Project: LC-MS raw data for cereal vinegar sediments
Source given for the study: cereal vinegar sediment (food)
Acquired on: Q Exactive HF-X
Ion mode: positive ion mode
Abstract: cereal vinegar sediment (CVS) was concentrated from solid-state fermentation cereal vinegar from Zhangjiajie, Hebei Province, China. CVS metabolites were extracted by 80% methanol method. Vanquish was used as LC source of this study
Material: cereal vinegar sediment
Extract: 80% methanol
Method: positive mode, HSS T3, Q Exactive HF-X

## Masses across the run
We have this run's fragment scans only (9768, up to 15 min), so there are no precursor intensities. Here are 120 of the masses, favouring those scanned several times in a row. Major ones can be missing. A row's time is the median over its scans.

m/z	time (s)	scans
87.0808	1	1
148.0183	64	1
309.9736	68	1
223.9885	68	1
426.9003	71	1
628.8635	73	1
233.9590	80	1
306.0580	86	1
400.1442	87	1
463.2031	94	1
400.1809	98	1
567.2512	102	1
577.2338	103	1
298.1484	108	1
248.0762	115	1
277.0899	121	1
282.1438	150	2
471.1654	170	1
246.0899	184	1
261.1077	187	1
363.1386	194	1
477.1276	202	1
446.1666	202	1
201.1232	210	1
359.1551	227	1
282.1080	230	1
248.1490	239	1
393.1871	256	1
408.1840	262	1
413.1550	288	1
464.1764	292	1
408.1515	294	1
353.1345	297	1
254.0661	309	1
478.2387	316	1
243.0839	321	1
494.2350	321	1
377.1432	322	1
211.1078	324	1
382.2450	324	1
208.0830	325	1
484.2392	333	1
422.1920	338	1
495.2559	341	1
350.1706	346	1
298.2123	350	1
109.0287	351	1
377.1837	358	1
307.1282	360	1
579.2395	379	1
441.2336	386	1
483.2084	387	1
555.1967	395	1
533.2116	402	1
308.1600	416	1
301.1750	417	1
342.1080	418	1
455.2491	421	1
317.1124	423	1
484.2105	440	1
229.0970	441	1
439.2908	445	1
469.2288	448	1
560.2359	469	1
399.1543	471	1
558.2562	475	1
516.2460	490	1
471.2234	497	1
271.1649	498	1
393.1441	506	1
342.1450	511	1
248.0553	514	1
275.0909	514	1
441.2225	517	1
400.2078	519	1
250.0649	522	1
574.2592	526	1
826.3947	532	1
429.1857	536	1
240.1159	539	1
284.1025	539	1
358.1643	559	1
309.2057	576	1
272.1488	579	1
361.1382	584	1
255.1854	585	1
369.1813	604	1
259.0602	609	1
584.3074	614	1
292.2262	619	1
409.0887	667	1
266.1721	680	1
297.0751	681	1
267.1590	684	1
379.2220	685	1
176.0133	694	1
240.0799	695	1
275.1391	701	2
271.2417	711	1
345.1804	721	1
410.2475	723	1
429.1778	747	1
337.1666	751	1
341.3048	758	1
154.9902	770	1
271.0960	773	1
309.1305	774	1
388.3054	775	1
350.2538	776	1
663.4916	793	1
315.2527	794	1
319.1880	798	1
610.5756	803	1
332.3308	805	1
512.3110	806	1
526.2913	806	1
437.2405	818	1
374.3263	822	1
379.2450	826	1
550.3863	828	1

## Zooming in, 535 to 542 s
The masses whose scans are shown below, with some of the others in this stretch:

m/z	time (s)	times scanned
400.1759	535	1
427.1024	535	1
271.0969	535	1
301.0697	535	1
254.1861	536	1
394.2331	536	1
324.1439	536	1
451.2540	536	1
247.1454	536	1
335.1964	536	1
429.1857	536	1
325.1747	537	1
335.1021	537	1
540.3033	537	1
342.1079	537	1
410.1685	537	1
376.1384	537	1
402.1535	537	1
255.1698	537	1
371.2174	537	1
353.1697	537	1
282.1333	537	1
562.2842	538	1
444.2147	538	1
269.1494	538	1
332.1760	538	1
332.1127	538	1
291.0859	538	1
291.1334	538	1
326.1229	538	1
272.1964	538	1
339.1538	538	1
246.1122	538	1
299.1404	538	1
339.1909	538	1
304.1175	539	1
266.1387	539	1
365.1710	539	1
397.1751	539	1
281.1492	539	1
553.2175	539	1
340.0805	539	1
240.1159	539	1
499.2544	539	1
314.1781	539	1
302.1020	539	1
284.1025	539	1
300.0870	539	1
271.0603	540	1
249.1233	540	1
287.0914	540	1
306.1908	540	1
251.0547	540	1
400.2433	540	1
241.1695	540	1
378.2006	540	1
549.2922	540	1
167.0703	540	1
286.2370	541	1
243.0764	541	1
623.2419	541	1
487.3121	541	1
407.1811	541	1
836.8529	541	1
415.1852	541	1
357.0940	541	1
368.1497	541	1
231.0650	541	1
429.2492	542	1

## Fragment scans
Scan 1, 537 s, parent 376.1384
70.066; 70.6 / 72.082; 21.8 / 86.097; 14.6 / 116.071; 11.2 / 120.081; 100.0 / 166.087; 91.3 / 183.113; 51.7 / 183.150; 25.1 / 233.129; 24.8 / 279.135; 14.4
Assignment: Likely formula C19H21NO7 ([M+H]+, ion C19H22NO7+).
Peaks: m/z 70.066 C4H8N+; m/z 72.082 C4H10N+; m/z 86.097 C5H12N+; m/z 116.071 C5H10NO2+; m/z 120.081 C8H10N+; m/z 166.087 C9H12NO2+

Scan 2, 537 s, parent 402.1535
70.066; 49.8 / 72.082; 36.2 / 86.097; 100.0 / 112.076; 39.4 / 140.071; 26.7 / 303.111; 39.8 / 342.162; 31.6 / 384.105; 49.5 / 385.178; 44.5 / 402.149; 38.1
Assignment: Fragments with one fitting formula: 140.071 C7H10NO2+, 112.076 C6H10NO+, 86.097 C5H12N+, 70.066 C4H8N+.

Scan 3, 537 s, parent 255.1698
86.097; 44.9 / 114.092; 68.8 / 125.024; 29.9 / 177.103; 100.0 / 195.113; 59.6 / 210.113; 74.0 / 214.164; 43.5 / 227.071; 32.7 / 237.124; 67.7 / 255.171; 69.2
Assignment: Best ion formula, uncertain: C13H23N2O3+. The call may need more than this one scan.
Peaks: m/z 86.097 C5H12N+; m/z 114.092 C6H12NO+; m/z 125.024 C6H5O3+; m/z 177.103 C10H13N2O+; m/z 195.113 C10H15N2O2+ (loss of C3H8O); m/z 210.113 C11H16NO3+ (loss of C2H7N); m/z 255.171 C13H23N2O3+ precursor

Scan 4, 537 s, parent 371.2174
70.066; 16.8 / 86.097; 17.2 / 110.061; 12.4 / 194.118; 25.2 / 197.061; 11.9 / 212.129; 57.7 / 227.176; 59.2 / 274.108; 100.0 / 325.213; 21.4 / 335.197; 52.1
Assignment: Best ion formula, uncertain: C18H31N2O6+. This ion alone may not settle the call.
Peaks: m/z 70.066 C4H8N+; m/z 86.097 C5H12N+; m/z 110.061 C6H8NO+; m/z 194.118 C11H16NO2+; m/z 197.061 C13H9O2+; m/z 212.129 C11H18NO3+; m/z 227.176 C12H23N2O2+; m/z 325.213 C17H29N2O4+ (loss of CH2O2); m/z 335.197 C18H27N2O4+ (loss of 2 H2O)

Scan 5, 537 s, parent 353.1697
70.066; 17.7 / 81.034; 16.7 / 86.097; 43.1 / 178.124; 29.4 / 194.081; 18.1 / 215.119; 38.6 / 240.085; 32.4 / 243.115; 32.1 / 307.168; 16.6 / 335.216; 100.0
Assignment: Fragments with one fitting formula: 86.097 C5H12N+, 81.034 C5H5O+, 70.066 C4H8N+.

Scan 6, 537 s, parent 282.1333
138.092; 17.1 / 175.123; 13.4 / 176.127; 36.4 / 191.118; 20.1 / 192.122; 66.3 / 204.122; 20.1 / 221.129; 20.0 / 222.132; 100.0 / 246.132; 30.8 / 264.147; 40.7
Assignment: The ion is C14H20NO5+. This scan alone may not settle the call.

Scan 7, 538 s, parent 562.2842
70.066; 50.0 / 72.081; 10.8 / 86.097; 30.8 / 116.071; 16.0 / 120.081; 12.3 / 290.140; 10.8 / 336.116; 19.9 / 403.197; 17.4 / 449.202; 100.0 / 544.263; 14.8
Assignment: Fragments with one fitting formula: 120.081 C8H10N+, 116.071 C5H10NO2+, 86.097 C5H12N+, 72.081 C4H10N+.

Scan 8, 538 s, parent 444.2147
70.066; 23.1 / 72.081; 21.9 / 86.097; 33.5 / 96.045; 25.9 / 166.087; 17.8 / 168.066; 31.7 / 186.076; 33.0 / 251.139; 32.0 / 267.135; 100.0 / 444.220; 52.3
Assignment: Fragments with one fitting formula: 168.066 C8H10NO3+, 166.087 C9H12NO2+, 96.045 C5H6NO+, 86.097 C5H12N+, 72.081 C4H10N+, 70.066 C4H8N+.

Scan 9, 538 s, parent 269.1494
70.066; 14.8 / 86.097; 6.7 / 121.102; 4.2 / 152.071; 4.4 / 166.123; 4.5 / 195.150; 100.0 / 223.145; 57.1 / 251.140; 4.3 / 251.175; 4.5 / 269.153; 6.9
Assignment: Likely formula C13H20N2O4 ([M+H]+, ion C13H21N2O4+).
Peaks: m/z 70.066 C4H8N+; m/z 86.097 C5H12N+; m/z 121.102 C9H13+; m/z 152.071 C8H10NO2+; m/z 166.123 C10H16NO+; m/z 195.150 C11H19N2O+ (loss of C2H2O3); m/z 223.145 C12H19N2O2+ (loss of CH2O2); m/z 251.140 C13H19N2O3+ (loss of H2O); m/z 269.153 C13H21N2O4+ precursor
Possible structures for C13H20N2O4 [M+H]+ (probability): CC(C)CC(C(=O)O)N1CC(=O)N2CCCC2C1=O (in silico) 12%; none of these 88%

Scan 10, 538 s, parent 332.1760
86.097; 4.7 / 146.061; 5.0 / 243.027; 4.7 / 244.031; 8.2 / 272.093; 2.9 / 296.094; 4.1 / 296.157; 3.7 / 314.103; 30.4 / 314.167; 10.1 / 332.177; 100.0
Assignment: Mass differences fit H2O to 314.167, 2 H2O to 296.157. Fragments with one fitting formula: 86.097 C5H12N+.

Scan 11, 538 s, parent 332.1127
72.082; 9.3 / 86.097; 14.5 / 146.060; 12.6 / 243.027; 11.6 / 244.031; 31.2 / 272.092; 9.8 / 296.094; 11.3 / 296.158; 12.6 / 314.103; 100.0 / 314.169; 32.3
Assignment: Likely formula C17H17NO6 ([M+H]+, ion C17H18NO6+).
Peaks: m/z 72.082 C4H10N+; m/z 86.097 C5H12N+; m/z 146.060 C9H8NO+; m/z 272.092 C15H14NO4+ (loss of C2H4O2); m/z 314.103 C17H16NO5+ (loss of H2O)

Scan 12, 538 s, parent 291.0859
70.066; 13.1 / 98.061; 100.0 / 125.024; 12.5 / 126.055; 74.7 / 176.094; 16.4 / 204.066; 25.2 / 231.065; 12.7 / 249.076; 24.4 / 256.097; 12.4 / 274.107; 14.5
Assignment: Mass differences fit C2H2O to 249.076, C2H4O2 to 231.065. Fragments with one fitting formula: 126.055 C6H8NO2+, 125.024 C6H5O3+, 98.061 C5H8NO+, 70.066 C4H8N+.

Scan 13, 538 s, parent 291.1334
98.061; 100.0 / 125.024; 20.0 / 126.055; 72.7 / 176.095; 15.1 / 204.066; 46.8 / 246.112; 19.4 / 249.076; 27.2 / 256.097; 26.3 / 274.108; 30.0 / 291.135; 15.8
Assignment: The ion is C15H19N2O4+.
Peaks: m/z 98.061 C5H8NO+; m/z 125.024 C6H5O3+; m/z 126.055 C6H8NO2+; m/z 176.095 C10H12N2O+•; m/z 204.066 C11H10NO3+ (loss of C4H9NO); m/z 256.097 C15H14NO3+ (loss of H2O + NH3); m/z 274.108 C15H16NO4+ (loss of NH3); m/z 291.135 C15H19N2O4+ precursor

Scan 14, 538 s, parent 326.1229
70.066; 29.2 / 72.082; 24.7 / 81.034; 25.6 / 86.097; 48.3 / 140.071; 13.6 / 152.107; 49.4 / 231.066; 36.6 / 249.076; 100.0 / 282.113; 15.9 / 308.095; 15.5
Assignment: Ranked ion formulas (unconfirmed): C15H20NO7+ 0.72. If C15H20NO7+: fragment formulas: 249.076 C13H13O5+, 231.066 C13H11O4+, 152.107 C9H14NO+, 81.034 C5H5O+.

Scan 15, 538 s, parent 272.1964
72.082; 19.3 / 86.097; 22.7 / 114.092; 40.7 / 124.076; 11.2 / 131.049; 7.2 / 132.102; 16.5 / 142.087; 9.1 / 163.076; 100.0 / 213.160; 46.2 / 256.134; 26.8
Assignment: Ranked ion formulas (unconfirmed): C13H26N3O3+ 0.22. Fragments with one fitting formula: 142.087 C7H12NO2+, 132.102 C6H14NO2+, 124.076 C7H10NO+, 114.092 C6H12NO+, 86.097 C5H12N+, 72.082 C4H10N+.

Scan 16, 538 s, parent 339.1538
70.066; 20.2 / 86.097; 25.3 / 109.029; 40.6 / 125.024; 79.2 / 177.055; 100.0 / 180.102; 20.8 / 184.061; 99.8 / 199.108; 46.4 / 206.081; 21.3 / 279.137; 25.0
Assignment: Best ion formula, uncertain: C16H23N2O6+. This scan alone may not settle the call.
Peaks: m/z 70.066 C4H8N+; m/z 86.097 C5H12N+; m/z 109.029 C6H5O2+; m/z 125.024 C6H5O3+; m/z 177.055 C10H9O3+; m/z 180.102 C10H14NO2+; m/z 184.061 C8H10NO4+; m/z 199.108 C9H15N2O3+; m/z 206.081 C11H12NO3+

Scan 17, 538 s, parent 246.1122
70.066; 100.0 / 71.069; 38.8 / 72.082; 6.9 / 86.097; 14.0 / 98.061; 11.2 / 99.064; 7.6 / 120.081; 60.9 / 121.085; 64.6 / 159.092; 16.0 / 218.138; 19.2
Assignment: Best ion formula, uncertain: C14H16NO3+.
Peaks: m/z 70.066 C4H8N+; m/z 72.082 C4H10N+; m/z 98.061 C5H8NO+; m/z 120.081 C8H10N+

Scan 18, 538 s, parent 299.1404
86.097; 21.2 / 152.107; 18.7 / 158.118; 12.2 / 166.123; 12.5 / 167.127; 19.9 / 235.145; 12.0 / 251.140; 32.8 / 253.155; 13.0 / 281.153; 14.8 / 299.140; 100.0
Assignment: Fragments with one fitting formula: 166.123 C10H16NO+, 158.118 C8H16NO2+, 152.107 C9H14NO+, 86.097 C5H12N+.

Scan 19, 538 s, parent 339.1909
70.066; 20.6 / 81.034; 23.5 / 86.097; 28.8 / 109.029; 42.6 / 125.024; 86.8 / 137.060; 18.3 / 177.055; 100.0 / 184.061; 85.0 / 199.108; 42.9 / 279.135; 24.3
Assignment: Best ion formula, uncertain: C17H27N2O5+. This ion alone may not settle the call.
Peaks: m/z 70.066 C4H8N+; m/z 81.034 C5H5O+; m/z 86.097 C5H12N+; m/z 109.029 C6H5O2+; m/z 125.024 C6H5O3+; m/z 137.060 C8H9O2+; m/z 177.055 C10H9O3+; m/z 184.061 C8H10NO4+; m/z 199.108 C9H15N2O3+; m/z 279.135 C14H19N2O4+ (loss of C3H8O)

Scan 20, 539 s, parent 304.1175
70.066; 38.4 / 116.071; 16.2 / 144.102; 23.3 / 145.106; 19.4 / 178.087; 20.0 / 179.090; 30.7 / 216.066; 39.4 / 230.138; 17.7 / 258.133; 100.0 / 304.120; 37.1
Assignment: Fragments with one fitting formula: 144.102 C7H14NO2+, 116.071 C5H10NO2+, 70.066 C4H8N+.

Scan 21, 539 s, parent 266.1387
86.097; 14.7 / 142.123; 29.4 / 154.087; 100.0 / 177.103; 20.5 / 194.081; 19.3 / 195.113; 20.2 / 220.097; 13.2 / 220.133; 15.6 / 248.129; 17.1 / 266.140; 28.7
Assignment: The ion is C14H20NO4+.
Peaks: m/z 86.097 C5H12N+; m/z 142.123 C8H16NO+; m/z 154.087 C8H12NO2+; m/z 194.081 C10H12NO3+ (loss of C4H8O); m/z 220.097 C12H14NO3+ (loss of C2H6O); m/z 220.133 C13H18NO2+ (loss of CH2O2); m/z 248.129 C14H18NO3+ (loss of H2O); m/z 266.140 C14H20NO4+ precursor

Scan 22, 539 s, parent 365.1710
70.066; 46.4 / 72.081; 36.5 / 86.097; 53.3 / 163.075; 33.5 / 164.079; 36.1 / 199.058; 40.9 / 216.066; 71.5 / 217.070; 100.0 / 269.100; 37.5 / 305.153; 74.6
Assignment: Best ion formula, uncertain: C18H25N2O6+. This scan alone may not settle the call.

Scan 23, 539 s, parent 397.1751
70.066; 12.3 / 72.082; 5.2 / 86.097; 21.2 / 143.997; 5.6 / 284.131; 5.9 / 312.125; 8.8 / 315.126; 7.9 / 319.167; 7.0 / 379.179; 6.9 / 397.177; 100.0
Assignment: Fragments with one fitting formula: 86.097 C5H12N+.

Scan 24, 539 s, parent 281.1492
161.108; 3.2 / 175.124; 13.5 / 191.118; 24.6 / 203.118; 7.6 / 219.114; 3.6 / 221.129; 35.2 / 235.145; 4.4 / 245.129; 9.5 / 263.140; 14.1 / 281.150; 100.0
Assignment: The ion is C14H21N2O4+.
Peaks: m/z 161.108 C10H13N2+; m/z 175.124 C11H15N2+; m/z 191.118 C11H15N2O+ (loss of C3H6O3); m/z 203.118 C12H15N2O+ (loss of C2H6O3); m/z 219.114 C12H15N2O2+ (loss of C2H6O2); m/z 221.129 C12H17N2O2+ (loss of C2H4O2); m/z 235.145 C13H19N2O2+ (loss of CH2O2); m/z 245.129 C14H17N2O2+ (loss of 2 H2O); m/z 263.140 C14H19N2O3+ (loss of H2O); m/z 281.150 C14H21N2O4+ precursor

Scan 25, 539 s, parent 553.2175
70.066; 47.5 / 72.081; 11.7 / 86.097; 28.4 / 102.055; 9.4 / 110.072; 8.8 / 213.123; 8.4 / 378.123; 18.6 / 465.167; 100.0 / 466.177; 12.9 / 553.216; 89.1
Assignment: Fragments with one fitting formula: 110.072 C5H8N3+, 102.055 C4H8NO2+, 86.097 C5H12N+, 72.081 C4H10N+, 70.066 C4H8N+.

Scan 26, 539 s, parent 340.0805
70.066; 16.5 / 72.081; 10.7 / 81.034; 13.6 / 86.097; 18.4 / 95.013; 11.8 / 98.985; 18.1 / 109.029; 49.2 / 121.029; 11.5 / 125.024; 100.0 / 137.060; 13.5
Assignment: Ranked ion formulas (unconfirmed): C10H18N3O8S+ 0.63; C18H14NO6+ 0.11. The first would be C10H17N3O8S as [M+H]+. If C10H18N3O8S+: assigned product ions: 137.060 C8H9O2+, 125.024 C6H5O3+, 121.029 C7H5O2+, 109.029 C6H5O2+, 95.013 C5H3O2+, 86.097 C5H12N+, 81.034 C5H5O+, 72.081 C4H10N+, 70.066 C4H8N+.

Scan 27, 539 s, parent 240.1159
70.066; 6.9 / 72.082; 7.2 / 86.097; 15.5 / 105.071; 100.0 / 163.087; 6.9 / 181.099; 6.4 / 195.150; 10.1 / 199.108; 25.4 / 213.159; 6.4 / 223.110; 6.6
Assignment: Ranked ion formulas (unconfirmed): C11H18N3OS+ 0.11. Fragments with one fitting formula: 105.071 C8H9+, 86.097 C5H12N+, 70.066 C4H8N+.

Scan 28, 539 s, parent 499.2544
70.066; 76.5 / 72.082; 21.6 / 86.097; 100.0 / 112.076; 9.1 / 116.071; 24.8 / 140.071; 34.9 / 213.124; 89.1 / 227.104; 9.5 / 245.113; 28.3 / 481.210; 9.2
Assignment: Ranked ion formulas (unconfirmed): C26H35N4O6+ 0.14. Fragments with one fitting formula: 140.071 C7H10NO2+, 116.071 C5H10NO2+, 112.076 C6H10NO+, 86.097 C5H12N+, 70.066 C4H8N+.

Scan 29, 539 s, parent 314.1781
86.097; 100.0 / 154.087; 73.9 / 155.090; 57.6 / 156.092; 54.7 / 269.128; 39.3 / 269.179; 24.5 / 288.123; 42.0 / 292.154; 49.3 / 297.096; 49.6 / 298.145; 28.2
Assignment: Fragments with one fitting formula: 154.087 C8H12NO2+, 86.097 C5H12N+.

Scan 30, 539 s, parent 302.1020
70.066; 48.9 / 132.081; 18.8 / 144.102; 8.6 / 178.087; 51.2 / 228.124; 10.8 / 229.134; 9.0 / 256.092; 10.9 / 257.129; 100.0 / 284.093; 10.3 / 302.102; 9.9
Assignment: Likely formula C16H15NO5 ([M+H]+, ion C16H16NO5+).
Peaks: m/z 70.066 C4H8N+; m/z 132.081 C9H10N+; m/z 178.087 C10H12NO2+; m/z 284.093 C16H14NO4+ (loss of H2O); m/z 302.102 C16H16NO5+ precursor

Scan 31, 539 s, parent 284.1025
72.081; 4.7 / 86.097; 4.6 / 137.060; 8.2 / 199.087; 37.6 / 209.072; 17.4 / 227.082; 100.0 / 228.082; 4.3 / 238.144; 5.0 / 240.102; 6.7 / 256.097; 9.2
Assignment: Likely formula C15H13N3O3 ([M+H]+, ion C15H14N3O3+).
Peaks: m/z 137.060 C8H9O2+; m/z 199.087 C12H11N2O+ (loss of C3H3NO2); m/z 209.072 C13H9N2O+ (loss of C2H5NO2); m/z 227.082 C13H11N2O2+ (loss of C2H3NO)

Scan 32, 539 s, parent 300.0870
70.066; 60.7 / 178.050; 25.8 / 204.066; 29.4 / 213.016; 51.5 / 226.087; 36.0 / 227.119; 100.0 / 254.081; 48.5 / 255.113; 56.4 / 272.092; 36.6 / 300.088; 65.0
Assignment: Likely formula C16H13NO5 ([M+H]+, ion C16H14NO5+).

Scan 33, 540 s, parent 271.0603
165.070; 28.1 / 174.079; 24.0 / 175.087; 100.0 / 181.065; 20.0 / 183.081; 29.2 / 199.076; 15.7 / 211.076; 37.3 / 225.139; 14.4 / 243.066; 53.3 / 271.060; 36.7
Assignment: Mass differences fit CO to 243.066.

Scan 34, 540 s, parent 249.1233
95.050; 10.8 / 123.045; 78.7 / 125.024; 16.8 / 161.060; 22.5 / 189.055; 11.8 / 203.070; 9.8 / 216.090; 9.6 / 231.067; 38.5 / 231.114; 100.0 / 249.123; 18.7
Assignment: The ion is C13H17N2O3+.
Peaks: m/z 95.050 C6H7O+; m/z 123.045 C7H7O2+; m/z 125.024 C6H5O3+; m/z 161.060 C10H9O2+ (loss of C3H8N2O); m/z 189.055 C11H9O3+ (loss of C2H8N2); m/z 231.114 C13H15N2O2+ (loss of H2O); m/z 249.123 C13H17N2O3+ precursor

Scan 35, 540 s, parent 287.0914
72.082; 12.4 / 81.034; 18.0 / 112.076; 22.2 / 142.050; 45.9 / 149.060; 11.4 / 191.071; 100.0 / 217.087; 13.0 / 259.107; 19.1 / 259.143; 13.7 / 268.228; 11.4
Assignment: Fragments with one fitting formula: 142.050 C6H8NO3+, 112.076 C6H10NO+, 81.034 C5H5O+, 72.082 C4H10N+.

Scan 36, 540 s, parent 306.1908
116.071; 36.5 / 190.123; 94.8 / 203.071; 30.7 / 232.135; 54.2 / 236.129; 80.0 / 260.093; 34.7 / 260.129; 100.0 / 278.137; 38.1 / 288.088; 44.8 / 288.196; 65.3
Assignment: Fragments with one fitting formula: 116.071 C5H10NO2+.

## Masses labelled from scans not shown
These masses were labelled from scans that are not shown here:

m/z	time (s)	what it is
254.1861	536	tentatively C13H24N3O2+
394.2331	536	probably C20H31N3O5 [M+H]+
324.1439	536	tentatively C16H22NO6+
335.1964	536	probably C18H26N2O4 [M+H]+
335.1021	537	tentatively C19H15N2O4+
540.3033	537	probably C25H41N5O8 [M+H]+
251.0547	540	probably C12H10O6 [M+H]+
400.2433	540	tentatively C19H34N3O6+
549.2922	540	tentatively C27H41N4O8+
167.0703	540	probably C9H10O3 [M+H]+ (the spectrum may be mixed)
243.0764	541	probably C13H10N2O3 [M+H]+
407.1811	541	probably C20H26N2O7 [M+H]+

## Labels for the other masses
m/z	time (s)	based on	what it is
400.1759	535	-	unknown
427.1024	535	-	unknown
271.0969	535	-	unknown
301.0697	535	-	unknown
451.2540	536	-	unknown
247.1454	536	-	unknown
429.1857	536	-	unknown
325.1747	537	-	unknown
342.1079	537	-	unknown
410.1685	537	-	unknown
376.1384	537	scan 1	probably C19H21NO7 [M+H]+
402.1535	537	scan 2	unknown
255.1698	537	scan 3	tentatively C13H23N2O3+
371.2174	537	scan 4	tentatively C18H31N2O6+
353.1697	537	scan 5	unknown
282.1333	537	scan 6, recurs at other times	probably C14H20NO5+ (perhaps background, or a peak's tail)
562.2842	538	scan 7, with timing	probably [M+Na]+ of the molecule that gives 540.3033 (C25H41N5O8)
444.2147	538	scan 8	unknown
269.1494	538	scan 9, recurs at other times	probably C13H20N2O4 [M+H]+ (perhaps background, or a peak's tail)
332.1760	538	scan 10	unknown
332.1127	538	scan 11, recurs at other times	probably C17H17NO6 [M+H]+ (perhaps background, or a peak's tail)
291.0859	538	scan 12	unknown
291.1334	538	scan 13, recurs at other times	C15H19N2O4+ (perhaps background, or a peak's tail)
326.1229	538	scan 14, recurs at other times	unknown (perhaps background, or a peak's tail)
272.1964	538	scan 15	unknown
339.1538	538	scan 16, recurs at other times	tentatively C16H23N2O6+ (perhaps background, or a peak's tail)
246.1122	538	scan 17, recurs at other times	tentatively C14H16NO3+ (perhaps background, or a peak's tail)
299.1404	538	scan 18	unknown
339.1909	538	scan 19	tentatively C17H27N2O5+
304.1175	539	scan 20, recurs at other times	unknown (perhaps background, or a peak's tail)
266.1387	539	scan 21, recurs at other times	C14H20NO4+ (perhaps background, or a peak's tail)
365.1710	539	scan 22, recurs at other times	tentatively C18H25N2O6+ (perhaps background, or a peak's tail)
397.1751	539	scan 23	unknown
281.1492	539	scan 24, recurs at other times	C14H21N2O4+ (perhaps background, or a peak's tail)
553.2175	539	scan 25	unknown
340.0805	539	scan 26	unknown
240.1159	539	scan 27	unknown
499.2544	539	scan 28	unknown
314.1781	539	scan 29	unknown
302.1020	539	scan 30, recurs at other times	probably C16H15NO5 [M+H]+ (perhaps background, or a peak's tail)
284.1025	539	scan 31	probably C15H13N3O3 [M+H]+
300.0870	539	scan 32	probably C16H13NO5 [M+H]+
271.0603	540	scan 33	unknown
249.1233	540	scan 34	C13H17N2O3+
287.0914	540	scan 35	unknown
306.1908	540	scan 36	unknown
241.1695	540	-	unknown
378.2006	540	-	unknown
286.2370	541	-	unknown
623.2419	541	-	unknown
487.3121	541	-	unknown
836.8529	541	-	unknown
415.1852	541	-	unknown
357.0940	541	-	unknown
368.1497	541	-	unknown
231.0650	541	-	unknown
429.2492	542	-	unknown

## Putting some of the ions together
- At 537 s, 2 masses probably come from one molecule, C25H41N5O8: 540.3033 [M+H]+ and 562.2842 [M+Na]+.